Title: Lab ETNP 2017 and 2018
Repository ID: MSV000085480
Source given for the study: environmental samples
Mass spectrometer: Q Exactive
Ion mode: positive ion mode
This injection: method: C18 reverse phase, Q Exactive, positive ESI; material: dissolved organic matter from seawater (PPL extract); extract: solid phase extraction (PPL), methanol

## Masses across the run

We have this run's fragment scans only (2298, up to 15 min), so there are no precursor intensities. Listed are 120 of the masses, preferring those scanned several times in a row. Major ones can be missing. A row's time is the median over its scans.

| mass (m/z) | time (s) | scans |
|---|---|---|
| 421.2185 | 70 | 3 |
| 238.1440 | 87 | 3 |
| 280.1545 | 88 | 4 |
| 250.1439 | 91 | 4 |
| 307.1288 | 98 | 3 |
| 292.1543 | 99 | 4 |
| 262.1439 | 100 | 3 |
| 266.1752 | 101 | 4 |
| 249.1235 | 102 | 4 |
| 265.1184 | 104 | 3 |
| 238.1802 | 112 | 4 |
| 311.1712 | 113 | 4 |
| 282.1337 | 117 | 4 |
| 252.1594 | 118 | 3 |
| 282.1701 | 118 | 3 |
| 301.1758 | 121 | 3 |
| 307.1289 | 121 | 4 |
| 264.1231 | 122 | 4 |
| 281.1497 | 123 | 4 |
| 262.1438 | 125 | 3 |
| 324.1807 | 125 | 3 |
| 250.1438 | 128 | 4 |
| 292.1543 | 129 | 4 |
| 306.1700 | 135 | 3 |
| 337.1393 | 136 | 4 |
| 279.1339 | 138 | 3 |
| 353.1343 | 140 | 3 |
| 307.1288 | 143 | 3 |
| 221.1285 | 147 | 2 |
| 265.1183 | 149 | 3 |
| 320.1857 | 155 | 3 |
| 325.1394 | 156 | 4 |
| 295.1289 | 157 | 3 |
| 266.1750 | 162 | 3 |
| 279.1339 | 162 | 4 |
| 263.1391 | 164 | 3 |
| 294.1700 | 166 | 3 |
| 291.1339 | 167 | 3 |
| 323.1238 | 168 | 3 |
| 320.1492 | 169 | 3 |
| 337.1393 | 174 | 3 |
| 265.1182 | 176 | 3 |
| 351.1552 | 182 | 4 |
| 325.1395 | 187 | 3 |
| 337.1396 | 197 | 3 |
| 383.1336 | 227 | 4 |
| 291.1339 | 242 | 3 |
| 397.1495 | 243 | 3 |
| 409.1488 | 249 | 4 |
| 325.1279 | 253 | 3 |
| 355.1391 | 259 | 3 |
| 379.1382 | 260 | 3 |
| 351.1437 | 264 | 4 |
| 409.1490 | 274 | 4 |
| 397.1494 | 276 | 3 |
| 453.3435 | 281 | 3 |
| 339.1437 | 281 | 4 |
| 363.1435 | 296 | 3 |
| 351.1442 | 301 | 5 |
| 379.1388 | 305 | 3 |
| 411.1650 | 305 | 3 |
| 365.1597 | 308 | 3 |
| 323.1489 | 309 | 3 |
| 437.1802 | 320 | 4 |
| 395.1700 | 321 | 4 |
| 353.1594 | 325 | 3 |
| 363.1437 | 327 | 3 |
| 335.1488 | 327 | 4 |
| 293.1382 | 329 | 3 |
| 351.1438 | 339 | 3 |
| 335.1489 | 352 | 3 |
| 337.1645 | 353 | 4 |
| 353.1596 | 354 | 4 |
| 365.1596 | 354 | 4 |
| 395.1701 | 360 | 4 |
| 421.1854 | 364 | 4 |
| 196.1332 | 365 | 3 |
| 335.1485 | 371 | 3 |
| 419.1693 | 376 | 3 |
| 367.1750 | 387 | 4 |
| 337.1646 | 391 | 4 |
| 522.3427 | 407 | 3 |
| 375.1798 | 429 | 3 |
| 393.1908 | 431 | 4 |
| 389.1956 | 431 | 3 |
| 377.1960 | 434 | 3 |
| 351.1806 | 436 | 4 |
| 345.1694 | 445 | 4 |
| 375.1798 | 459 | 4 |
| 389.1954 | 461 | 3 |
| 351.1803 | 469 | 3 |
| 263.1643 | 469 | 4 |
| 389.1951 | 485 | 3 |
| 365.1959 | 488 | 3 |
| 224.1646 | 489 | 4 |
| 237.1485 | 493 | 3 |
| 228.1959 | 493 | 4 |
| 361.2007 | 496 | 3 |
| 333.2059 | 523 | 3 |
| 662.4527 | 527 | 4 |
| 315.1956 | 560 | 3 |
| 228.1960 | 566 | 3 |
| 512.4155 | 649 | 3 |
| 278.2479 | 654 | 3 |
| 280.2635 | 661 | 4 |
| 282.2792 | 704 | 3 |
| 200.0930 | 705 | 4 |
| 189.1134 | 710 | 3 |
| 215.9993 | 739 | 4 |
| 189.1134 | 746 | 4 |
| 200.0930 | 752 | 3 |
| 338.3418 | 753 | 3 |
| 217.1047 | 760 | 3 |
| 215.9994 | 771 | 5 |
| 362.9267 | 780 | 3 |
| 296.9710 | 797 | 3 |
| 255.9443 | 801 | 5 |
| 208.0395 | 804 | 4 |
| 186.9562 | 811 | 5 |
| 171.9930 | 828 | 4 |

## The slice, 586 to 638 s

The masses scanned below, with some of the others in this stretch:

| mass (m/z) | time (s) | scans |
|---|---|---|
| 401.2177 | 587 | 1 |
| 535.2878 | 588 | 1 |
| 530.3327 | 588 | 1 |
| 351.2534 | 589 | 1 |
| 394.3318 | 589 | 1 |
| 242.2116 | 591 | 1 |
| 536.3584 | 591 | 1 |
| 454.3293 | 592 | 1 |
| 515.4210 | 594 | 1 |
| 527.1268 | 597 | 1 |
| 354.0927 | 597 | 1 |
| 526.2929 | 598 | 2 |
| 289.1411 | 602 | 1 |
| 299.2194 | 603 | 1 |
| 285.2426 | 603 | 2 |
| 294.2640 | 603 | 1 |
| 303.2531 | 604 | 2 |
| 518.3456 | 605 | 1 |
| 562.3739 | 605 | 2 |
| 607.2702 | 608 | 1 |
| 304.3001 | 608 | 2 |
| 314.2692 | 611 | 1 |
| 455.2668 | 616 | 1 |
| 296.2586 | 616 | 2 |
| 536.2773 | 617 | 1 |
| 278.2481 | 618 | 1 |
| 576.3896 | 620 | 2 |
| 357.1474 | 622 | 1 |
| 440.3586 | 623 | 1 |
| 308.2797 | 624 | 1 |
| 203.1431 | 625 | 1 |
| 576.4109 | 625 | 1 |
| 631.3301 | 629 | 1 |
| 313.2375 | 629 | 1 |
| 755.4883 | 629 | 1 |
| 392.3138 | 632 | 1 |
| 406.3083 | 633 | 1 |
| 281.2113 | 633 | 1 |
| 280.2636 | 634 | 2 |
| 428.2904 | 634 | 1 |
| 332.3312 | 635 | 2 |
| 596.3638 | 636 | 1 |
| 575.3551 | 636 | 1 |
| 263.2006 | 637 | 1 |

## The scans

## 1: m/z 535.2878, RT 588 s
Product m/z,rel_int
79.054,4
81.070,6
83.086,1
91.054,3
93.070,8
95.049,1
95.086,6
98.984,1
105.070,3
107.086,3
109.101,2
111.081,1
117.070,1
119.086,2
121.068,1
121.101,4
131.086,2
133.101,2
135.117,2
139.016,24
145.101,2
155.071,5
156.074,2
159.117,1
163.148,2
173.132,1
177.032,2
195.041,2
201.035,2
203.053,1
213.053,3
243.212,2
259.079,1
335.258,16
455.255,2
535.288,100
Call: Likely formula C27H44O9 ([M+Na]+, ion C27H44NaO9+). This ion alone may not settle the call. Confidence 0.90.
Peaks: 535.288: C27H44NaO9+ precursor; 335.258: C21H35O3+; 259.079: C9H16NaO7+; 243.212: C18H27+; 213.053: C11H10NaO3+; 203.053: C6H12NaO6+; 173.132: C13H17+; 163.148: C12H19+; 159.117: C12H15+; 155.071: C8H11O3+; 145.101: C11H13+; 135.117: C10H15+; 133.101: C10H13+; 131.086: C10H11+; 121.101: C9H13+; 119.086: C9H11+; 117.070: C9H9+; 111.081: C7H11O+; 109.101: C8H13+; 107.086: C8H11+; 105.070: C8H9+; 95.086: C7H11+; 95.049: C6H7O+; 93.070: C7H9+; 91.054: C7H7+; 83.086: C6H11+; 81.070: C6H9+; 79.054: C6H7+

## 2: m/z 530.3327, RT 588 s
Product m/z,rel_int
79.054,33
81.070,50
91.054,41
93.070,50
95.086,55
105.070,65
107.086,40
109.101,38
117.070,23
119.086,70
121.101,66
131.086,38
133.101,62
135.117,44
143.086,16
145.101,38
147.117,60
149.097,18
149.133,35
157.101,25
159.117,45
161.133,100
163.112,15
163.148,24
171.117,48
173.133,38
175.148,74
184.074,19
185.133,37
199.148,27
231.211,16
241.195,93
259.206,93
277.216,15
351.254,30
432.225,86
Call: Comes out with scan 1, and the two masses fit one molecule, C27H44O9, as [M+Na]+ there and [M+NH4]+ here. The ion is then C27H48NO9+.
Peaks: 351.254: C21H35O4+; 277.216: C18H29O2+; 259.206: C18H27O+; 241.195: C18H25+; 231.211: C17H27+; 199.148: C15H19+; 185.133: C14H17+; 175.148: C13H19+; 173.133: C13H17+; 171.117: C13H15+; 163.148: C12H19+; 163.112: C11H15O+; 161.133: C12H17+; 159.117: C12H15+; 157.101: C12H13+; 149.133: C11H17+; 149.097: C10H13O+; 147.117: C11H15+; 145.101: C11H13+; 143.086: C11H11+; 135.117: C10H15+; 133.101: C10H13+; 131.086: C10H11+; 121.101: C9H13+; 119.086: C9H11+; 117.070: C9H9+; 109.101: C8H13+; 107.086: C8H11+; 105.070: C8H9+; 95.086: C7H11+; 93.070: C7H9+; 91.054: C7H7+; 81.070: C6H9+; 79.054: C6H7+

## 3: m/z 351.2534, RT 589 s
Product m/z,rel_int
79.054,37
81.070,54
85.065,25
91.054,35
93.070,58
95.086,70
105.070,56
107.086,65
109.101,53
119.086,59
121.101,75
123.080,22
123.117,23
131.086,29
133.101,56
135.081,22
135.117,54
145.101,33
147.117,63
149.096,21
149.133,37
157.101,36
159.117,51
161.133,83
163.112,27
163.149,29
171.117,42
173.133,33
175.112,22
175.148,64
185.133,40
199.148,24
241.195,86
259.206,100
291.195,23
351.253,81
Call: Composition C21H35O4+; not identified further. Confidence 1.00.
Peaks: 351.253: C21H35O4+ precursor; 291.195: C18H27O3+; 259.206: C18H27O+; 241.195: C18H25+; 185.133: C14H17+; 175.148: C13H19+; 175.112: C12H15O+; 173.133: C13H17+; 171.117: C13H15+; 163.149: C12H19+; 163.112: C11H15O+; 161.133: C12H17+; 159.117: C12H15+; 157.101: C12H13+; 149.133: C11H17+; 149.096: C10H13O+; 147.117: C11H15+; 145.101: C11H13+; 135.117: C10H15+; 135.081: C9H11O+; 133.101: C10H13+; 131.086: C10H11+; 123.117: C9H15+; 123.080: C8H11O+; 121.101: C9H13+; 119.086: C9H11+; 109.101: C8H13+; 107.086: C8H11+; 105.070: C8H9+; 95.086: C7H11+; 93.070: C7H9+; 91.054: C7H7+; 85.065: C5H9O+; 81.070: C6H9+; 79.054: C6H7+

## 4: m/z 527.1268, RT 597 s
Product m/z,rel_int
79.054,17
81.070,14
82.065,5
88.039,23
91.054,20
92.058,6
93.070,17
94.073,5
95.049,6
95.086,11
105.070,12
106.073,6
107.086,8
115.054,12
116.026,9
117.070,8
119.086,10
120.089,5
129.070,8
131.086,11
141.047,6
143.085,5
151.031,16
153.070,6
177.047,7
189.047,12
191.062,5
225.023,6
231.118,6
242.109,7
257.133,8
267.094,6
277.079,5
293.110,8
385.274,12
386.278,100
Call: By mass alone: 143.085 C11H11+, 131.086 C10H11+, 129.070 C10H9+, 119.086 C9H11+, 117.070 C9H9+, 115.054 C9H7+, 107.086 C8H11+, 105.070 C8H9+, 95.086 C7H11+, 95.049 C6H7O+, 93.070 C7H9+, 91.054 C7H7+, 88.039 C3H6NO2+, 82.065 C5H8N+, 81.070 C6H9+, 79.054 C6H7+. Often a marker: 91.054 (benzyl or tropylium); isomers are possible.

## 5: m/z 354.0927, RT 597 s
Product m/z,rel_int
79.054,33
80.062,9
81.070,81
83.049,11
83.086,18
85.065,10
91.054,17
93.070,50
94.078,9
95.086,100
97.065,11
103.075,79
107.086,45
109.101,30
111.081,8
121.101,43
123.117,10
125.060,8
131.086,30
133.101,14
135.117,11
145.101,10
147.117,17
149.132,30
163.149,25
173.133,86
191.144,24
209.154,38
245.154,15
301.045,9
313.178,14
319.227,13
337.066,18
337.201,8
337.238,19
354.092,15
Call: Candidate ion formulas, none certain: C17H21ClNO3S+, score 0.34. Neutral losses: NH3 to 337.066. By mass alone: 149.132 C11H17+, 147.117 C11H15+, 145.101 C11H13+, 135.117 C10H15+, 133.101 C10H13+, 131.086 C10H11+, 125.060 C7H9O2+, 123.117 C9H15+, 121.101 C9H13+, 111.081 C7H11O+, 109.101 C8H13+, 107.086 C8H11+, 103.075 C5H11O2+, 97.065 C6H9O+, 95.086 C7H11+, 93.070 C7H9+, 91.054 C7H7+, 85.065 C5H9O+, 83.086 C6H11+, 83.049 C5H7O+, 81.070 C6H9+, 79.054 C6H7+. Often a marker: 91.054 (benzyl or tropylium); isomers are possible.

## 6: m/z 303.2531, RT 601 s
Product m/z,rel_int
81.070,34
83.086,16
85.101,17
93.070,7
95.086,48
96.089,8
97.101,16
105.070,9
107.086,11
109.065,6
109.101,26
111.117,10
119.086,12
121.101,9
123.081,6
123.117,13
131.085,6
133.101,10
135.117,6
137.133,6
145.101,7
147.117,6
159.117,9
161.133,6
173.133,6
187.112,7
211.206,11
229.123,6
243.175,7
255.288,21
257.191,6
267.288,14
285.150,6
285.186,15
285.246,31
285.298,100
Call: Best ion formula, uncertain: C17H35O4+. Confidence 0.89.
Peaks: 211.206: C14H27O+; 161.133: C12H17+; 159.117: C12H15+; 147.117: C11H15+; 145.101: C11H13+; 137.133: C10H17+; 135.117: C10H15+; 133.101: C10H13+; 131.085: C10H11+; 123.117: C9H15+; 123.081: C8H11O+; 121.101: C9H13+; 119.086: C9H11+; 111.117: C8H15+; 109.101: C8H13+; 109.065: C7H9O+; 107.086: C8H11+; 105.070: C8H9+; 97.101: C7H13+; 95.086: C7H11+; 93.070: C7H9+; 85.101: C6H13+; 83.086: C6H11+; 81.070: C6H9+

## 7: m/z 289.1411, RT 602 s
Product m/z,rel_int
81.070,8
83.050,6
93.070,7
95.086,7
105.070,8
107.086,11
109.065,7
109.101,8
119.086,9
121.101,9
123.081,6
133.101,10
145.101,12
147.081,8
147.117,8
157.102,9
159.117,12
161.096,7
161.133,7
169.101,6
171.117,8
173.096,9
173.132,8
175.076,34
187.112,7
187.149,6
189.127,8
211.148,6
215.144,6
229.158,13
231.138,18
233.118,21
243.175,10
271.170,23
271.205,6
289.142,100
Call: Likely formula C15H22O4 ([M+Na]+, ion C15H22NaO4+). Confidence 0.88.
Peaks: 289.142: C15H22NaO4+ precursor; 233.118: C14H17O3+; 231.138: C15H19O2+; 215.144: C15H19O+; 189.127: C13H17O+; 187.149: C14H19+; 187.112: C13H15O+; 175.076: C11H11O2+; 173.132: C13H17+; 173.096: C12H13O+; 171.117: C13H15+; 169.101: C13H13+; 161.133: C12H17+; 161.096: C11H13O+; 159.117: C12H15+; 157.102: C12H13+; 147.117: C11H15+; 147.081: C10H11O+; 145.101: C11H13+; 133.101: C10H13+; 123.081: C8H11O+; 121.101: C9H13+; 119.086: C9H11+; 109.101: C8H13+; 109.065: C7H9O+; 107.086: C8H11+; 105.070: C8H9+; 95.086: C7H11+; 93.070: C7H9+; 83.050: C5H7O+; 81.070: C6H9+

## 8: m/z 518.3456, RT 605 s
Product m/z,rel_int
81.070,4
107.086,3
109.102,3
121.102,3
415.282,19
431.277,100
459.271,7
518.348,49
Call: Candidate ion formulas, none certain: C28H49NNaO6+, score 0.09.

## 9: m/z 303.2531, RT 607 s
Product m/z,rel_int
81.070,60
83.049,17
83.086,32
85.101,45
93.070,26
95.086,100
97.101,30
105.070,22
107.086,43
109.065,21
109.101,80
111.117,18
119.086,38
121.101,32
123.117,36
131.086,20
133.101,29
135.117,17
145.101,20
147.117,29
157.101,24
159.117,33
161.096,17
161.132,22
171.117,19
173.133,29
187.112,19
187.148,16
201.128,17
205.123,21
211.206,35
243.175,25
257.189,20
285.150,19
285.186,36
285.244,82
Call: A weak lead: MG 14:0, C17H34O4, [M+H]+. Confidence 0.61.
Peaks: 211.206: C14H27O+; 187.148: C14H19+; 161.132: C12H17+; 159.117: C12H15+; 147.117: C11H15+; 145.101: C11H13+; 135.117: C10H15+; 133.101: C10H13+; 131.086: C10H11+; 123.117: C9H15+; 121.101: C9H13+; 119.086: C9H11+; 111.117: C8H15+; 109.101: C8H13+; 109.065: C7H9O+; 107.086: C8H11+; 105.070: C8H9+; 97.101: C7H13+; 95.086: C7H11+; 93.070: C7H9+; 85.101: C6H13+; 83.086: C6H11+; 83.049: C5H7O+; 81.070: C6H9+

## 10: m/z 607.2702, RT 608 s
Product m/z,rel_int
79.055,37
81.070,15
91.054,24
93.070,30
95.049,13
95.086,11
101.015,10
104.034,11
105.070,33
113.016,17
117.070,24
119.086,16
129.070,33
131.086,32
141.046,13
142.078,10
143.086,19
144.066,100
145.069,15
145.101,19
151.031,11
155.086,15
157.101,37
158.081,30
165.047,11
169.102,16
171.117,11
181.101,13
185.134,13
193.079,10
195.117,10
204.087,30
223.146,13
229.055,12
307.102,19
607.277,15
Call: Candidate ion formulas, none certain: C26H43N2O14+, score 0.56. Assuming C26H43N2O14+: fragment formulas: 307.102 C12H19O9+, 229.055 C6H13O9+, 204.087 C8H14NO5+, 195.117 C15H15+, 185.134 C14H17+, 181.101 C14H13+, 171.117 C13H15+, 169.102 C13H13+, 158.081 C7H12NO3+, 157.101 C12H13+, 155.086 C12H11+, 145.101 C11H13+, 144.066 C6H10NO3+, 143.086 C11H11+, 131.086 C10H11+, 129.070 C10H9+, 119.086 C9H11+, 117.070 C9H9+, 105.070 C8H9+, 104.034 C3H6NO3+, 95.086 C7H11+, 95.049 C6H7O+, 93.070 C7H9+, 91.054 C7H7+, 81.070 C6H9+, 79.055 C6H7+.

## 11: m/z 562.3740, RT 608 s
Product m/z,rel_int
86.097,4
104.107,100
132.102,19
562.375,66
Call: Best ion formula, uncertain: C32H52NO7+. Confidence 0.85.
Peaks: 562.375: C32H52NO7+ precursor; 132.102: C6H14NO2+; 104.107: C5H14NO+; 86.097: C5H12N+

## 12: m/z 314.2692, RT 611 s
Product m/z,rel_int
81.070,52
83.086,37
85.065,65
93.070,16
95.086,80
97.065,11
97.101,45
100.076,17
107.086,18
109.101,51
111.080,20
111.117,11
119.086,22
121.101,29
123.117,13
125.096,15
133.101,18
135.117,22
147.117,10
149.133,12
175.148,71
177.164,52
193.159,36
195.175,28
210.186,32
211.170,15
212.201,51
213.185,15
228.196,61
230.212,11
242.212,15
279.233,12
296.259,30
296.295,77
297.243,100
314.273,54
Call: Neutral losses: NH3 to 297.243, H2O to 296.259, H2O + NH3 to 279.233. By mass alone: 125.096 C8H13O+, 123.117 C9H15+, 111.117 C8H15+, 111.080 C7H11O+, 109.101 C8H13+, 107.086 C8H11+, 100.076 C5H10NO+, 97.101 C7H13+, 97.065 C6H9O+, 95.086 C7H11+, 93.070 C7H9+, 85.065 C5H9O+, 83.086 C6H11+, 81.070 C6H9+.

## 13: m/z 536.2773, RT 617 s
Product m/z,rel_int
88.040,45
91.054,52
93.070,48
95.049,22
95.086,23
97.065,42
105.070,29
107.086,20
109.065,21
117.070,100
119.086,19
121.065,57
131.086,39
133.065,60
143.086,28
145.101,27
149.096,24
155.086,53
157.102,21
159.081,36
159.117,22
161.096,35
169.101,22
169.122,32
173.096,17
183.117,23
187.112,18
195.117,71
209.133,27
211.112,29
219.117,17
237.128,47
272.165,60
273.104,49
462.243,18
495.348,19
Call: Candidate ion formulas, none certain: C28H43NO7P+, score 0.48. By mass alone: 169.122 C10H17O2+, 169.101 C13H13+, 159.117 C12H15+, 157.102 C12H13+, 155.086 C12H11+, 149.096 C10H13O+, 145.101 C11H13+, 143.086 C11H11+, 131.086 C10H11+, 121.065 C8H9O+, 119.086 C9H11+, 117.070 C9H9+, 109.065 C7H9O+, 107.086 C8H11+, 105.070 C8H9+, 97.065 C6H9O+, 95.086 C7H11+, 95.049 C6H7O+, 93.070 C7H9+, 91.054 C7H7+, 88.040 C3H6NO2+. Often a marker: 91.054 (benzyl or tropylium); isomers are possible.

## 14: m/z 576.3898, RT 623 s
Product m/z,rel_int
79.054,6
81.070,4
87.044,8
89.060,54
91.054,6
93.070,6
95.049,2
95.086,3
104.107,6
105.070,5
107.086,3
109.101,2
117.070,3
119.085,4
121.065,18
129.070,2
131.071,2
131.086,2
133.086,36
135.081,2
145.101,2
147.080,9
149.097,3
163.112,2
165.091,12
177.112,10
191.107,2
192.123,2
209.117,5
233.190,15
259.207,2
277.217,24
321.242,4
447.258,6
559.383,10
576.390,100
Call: Composition C33H54NO7+; not identified further. A better scan would help confirm this. Confidence 0.96.
Peaks: 576.390: C33H54NO7+ precursor; 321.242: C20H33O3+; 277.217: C18H29O2+; 233.190: C16H25O+; 209.117: C12H17O3+; 165.091: C10H13O2+; 163.112: C11H15O+; 149.097: C10H13O+; 147.080: C10H11O+; 145.101: C11H13+; 121.065: C8H9O+; 119.085: C9H11+; 117.070: C9H9+; 107.086: C8H11+; 105.070: C8H9+; 104.107: C5H14NO+; 95.086: C7H11+; 93.070: C7H9+; 91.054: C7H7+; 87.044: C4H7O2+; 81.070: C6H9+; 79.054: C6H7+

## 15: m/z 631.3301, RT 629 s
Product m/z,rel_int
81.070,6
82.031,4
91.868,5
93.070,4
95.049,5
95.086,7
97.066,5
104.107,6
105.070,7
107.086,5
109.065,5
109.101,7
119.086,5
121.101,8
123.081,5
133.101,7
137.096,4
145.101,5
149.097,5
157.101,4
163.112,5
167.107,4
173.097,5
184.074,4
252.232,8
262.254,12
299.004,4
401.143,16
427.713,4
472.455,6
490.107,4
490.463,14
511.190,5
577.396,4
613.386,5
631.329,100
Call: By mass alone: 163.112 C11H15O+, 157.101 C12H13+, 145.101 C11H13+, 137.096 C9H13O+, 133.101 C10H13+, 123.081 C8H11O+, 121.101 C9H13+, 119.086 C9H11+, 109.101 C8H13+, 109.065 C7H9O+, 107.086 C8H11+, 105.070 C8H9+, 104.107 C5H14NO+, 95.086 C7H11+, 95.049 C6H7O+, 93.070 C7H9+, 81.070 C6H9+. Often a marker: 104.107 (choline); isomers are possible.

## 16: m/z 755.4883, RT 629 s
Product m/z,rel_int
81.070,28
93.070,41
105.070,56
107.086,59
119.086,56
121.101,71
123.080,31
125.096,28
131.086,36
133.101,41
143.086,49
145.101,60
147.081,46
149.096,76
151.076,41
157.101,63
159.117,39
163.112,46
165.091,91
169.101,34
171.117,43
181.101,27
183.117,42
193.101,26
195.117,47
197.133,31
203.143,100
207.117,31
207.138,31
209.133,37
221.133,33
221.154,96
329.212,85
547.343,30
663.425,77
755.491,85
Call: Candidate ion formulas, none certain: C48H67O7+, score 0.74. Top candidate: [M+H]+ of C48H66O7. Assuming C48H67O7+: assigned ions: 663.425 C41H59O7+, 547.343 C35H47O5+, 329.212 C21H29O3+, 221.154 C14H21O2+, 221.133 C17H17+, 209.133 C16H17+, 207.138 C13H19O2+, 207.117 C16H15+, 203.143 C14H19O+, 197.133 C15H17+, 195.117 C15H15+, 193.101 C15H13+, 183.117 C14H15+, 181.101 C14H13+, 171.117 C13H15+, 169.101 C13H13+, 165.091 C10H13O2+, 163.112 C11H15O+, 159.117 C12H15+, 157.101 C12H13+, 151.076 C9H11O2+, 149.096 C10H13O+, 147.081 C10H11O+, 145.101 C11H13+, 143.086 C11H11+, 133.101 C10H13+, 131.086 C10H11+, 125.096 C8H13O+, 123.080 C8H11O+, 121.101 C9H13+, 119.086 C9H11+, 107.086 C8H11+, 105.070 C8H9+, 93.070 C7H9+, 81.070 C6H9+.

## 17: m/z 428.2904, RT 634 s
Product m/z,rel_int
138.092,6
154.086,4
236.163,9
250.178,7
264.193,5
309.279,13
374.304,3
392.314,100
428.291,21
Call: Best ion formula, uncertain: C22H44ClNNaO3+. Confidence 0.65.
Chance of each structure for C22H44ClNO3 [M+Na]+: CCCCCCCCC(O)C(Cl)CCCCCCCCCC(=O)NCCO (in silico) (8%); 2-(2-chloroethylamino)ethyl 12-hydroxyoctadecanoate, CCCCCCC(O)CCCCCCCCCCC(=O)OCCNCCCl (4%); something else (88%)
Peaks: 428.291: C22H44ClNNaO3+ precursor; 392.314: C22H43NNaO3+; 309.279: C20H37O2+; 264.193: C14H27NNaO2+; 250.178: C13H25NNaO2+; 236.163: C12H23NNaO2+; 138.092: C8H12NO+

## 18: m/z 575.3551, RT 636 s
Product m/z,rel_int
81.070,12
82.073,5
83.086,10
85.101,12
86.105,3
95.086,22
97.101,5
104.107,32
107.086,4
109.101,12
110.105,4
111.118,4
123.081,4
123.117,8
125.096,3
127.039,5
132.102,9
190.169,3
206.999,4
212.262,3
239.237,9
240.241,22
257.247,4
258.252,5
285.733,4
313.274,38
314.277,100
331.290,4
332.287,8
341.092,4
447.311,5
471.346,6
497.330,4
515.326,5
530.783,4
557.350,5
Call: Best ion formula, uncertain: C31H52NaO8+. This ion alone may not settle the call.

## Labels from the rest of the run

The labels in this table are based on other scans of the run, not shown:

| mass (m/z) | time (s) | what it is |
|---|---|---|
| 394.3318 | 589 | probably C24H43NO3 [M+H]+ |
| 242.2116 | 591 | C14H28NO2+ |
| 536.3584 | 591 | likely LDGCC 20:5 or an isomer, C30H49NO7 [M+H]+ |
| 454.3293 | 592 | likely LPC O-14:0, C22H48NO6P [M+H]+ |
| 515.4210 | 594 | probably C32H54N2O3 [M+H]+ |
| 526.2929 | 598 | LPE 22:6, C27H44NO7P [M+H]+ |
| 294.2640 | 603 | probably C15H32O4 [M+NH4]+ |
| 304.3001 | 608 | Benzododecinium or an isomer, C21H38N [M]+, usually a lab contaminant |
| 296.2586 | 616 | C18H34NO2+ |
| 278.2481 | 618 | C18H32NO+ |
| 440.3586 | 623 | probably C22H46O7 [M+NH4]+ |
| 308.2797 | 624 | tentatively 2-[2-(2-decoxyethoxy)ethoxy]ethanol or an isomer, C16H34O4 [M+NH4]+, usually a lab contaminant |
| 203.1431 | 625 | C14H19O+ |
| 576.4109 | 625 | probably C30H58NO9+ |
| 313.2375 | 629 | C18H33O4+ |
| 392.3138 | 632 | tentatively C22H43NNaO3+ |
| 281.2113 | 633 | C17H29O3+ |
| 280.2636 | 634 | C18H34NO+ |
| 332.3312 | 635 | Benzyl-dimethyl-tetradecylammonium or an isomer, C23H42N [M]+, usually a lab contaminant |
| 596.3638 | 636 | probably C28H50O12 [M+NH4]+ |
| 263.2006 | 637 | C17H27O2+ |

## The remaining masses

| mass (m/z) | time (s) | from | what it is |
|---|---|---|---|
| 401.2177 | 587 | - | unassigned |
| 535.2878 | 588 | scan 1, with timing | probably [M+Na]+ of the molecule that gives 530.3327 (C27H44O9) |
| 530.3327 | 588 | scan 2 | probably C27H44O9 [M+NH4]+ |
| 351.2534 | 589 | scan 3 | C21H35O4+ |
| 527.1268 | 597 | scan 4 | unassigned |
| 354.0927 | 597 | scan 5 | unassigned |
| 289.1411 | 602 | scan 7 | probably C15H22O4 [M+Na]+ |
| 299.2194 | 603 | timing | probably [M+Na]+ of the molecule that gives 294.2640 (C15H32O4) |
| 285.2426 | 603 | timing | probably [M+H-H2O]+ of the molecule that gives 303.2531 (tentatively MG 14:0) |
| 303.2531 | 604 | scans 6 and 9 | tentatively MG 14:0, C17H34O4 [M+H]+ |
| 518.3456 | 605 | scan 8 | unassigned |
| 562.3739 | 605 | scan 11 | tentatively C32H52NO7+ |
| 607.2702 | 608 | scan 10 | unassigned |
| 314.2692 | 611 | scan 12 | unassigned |
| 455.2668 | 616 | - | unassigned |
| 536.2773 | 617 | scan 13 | unassigned |
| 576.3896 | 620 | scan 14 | probably C33H54NO7+ |
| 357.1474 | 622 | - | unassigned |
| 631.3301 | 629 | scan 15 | unassigned |
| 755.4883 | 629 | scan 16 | unassigned |
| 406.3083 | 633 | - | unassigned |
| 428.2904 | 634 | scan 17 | tentatively C22H44ClNNaO3+ |
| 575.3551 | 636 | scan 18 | tentatively C31H52NaO8+ |

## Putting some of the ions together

- At 588 s, 2 masses probably come from one molecule, C27H44O9: 530.3327 [M+NH4]+ and 535.2878 [M+Na]+.
- At 603 s, 2 masses probably come from one molecule, C15H32O4: 294.2640 [M+NH4]+ and 299.2194 [M+Na]+.
- At 604 s, 2 masses probably come from one molecule, tentatively MG 14:0 (C17H34O4): 303.2531 [M+H]+ and 285.2426 [M+H-H2O]+.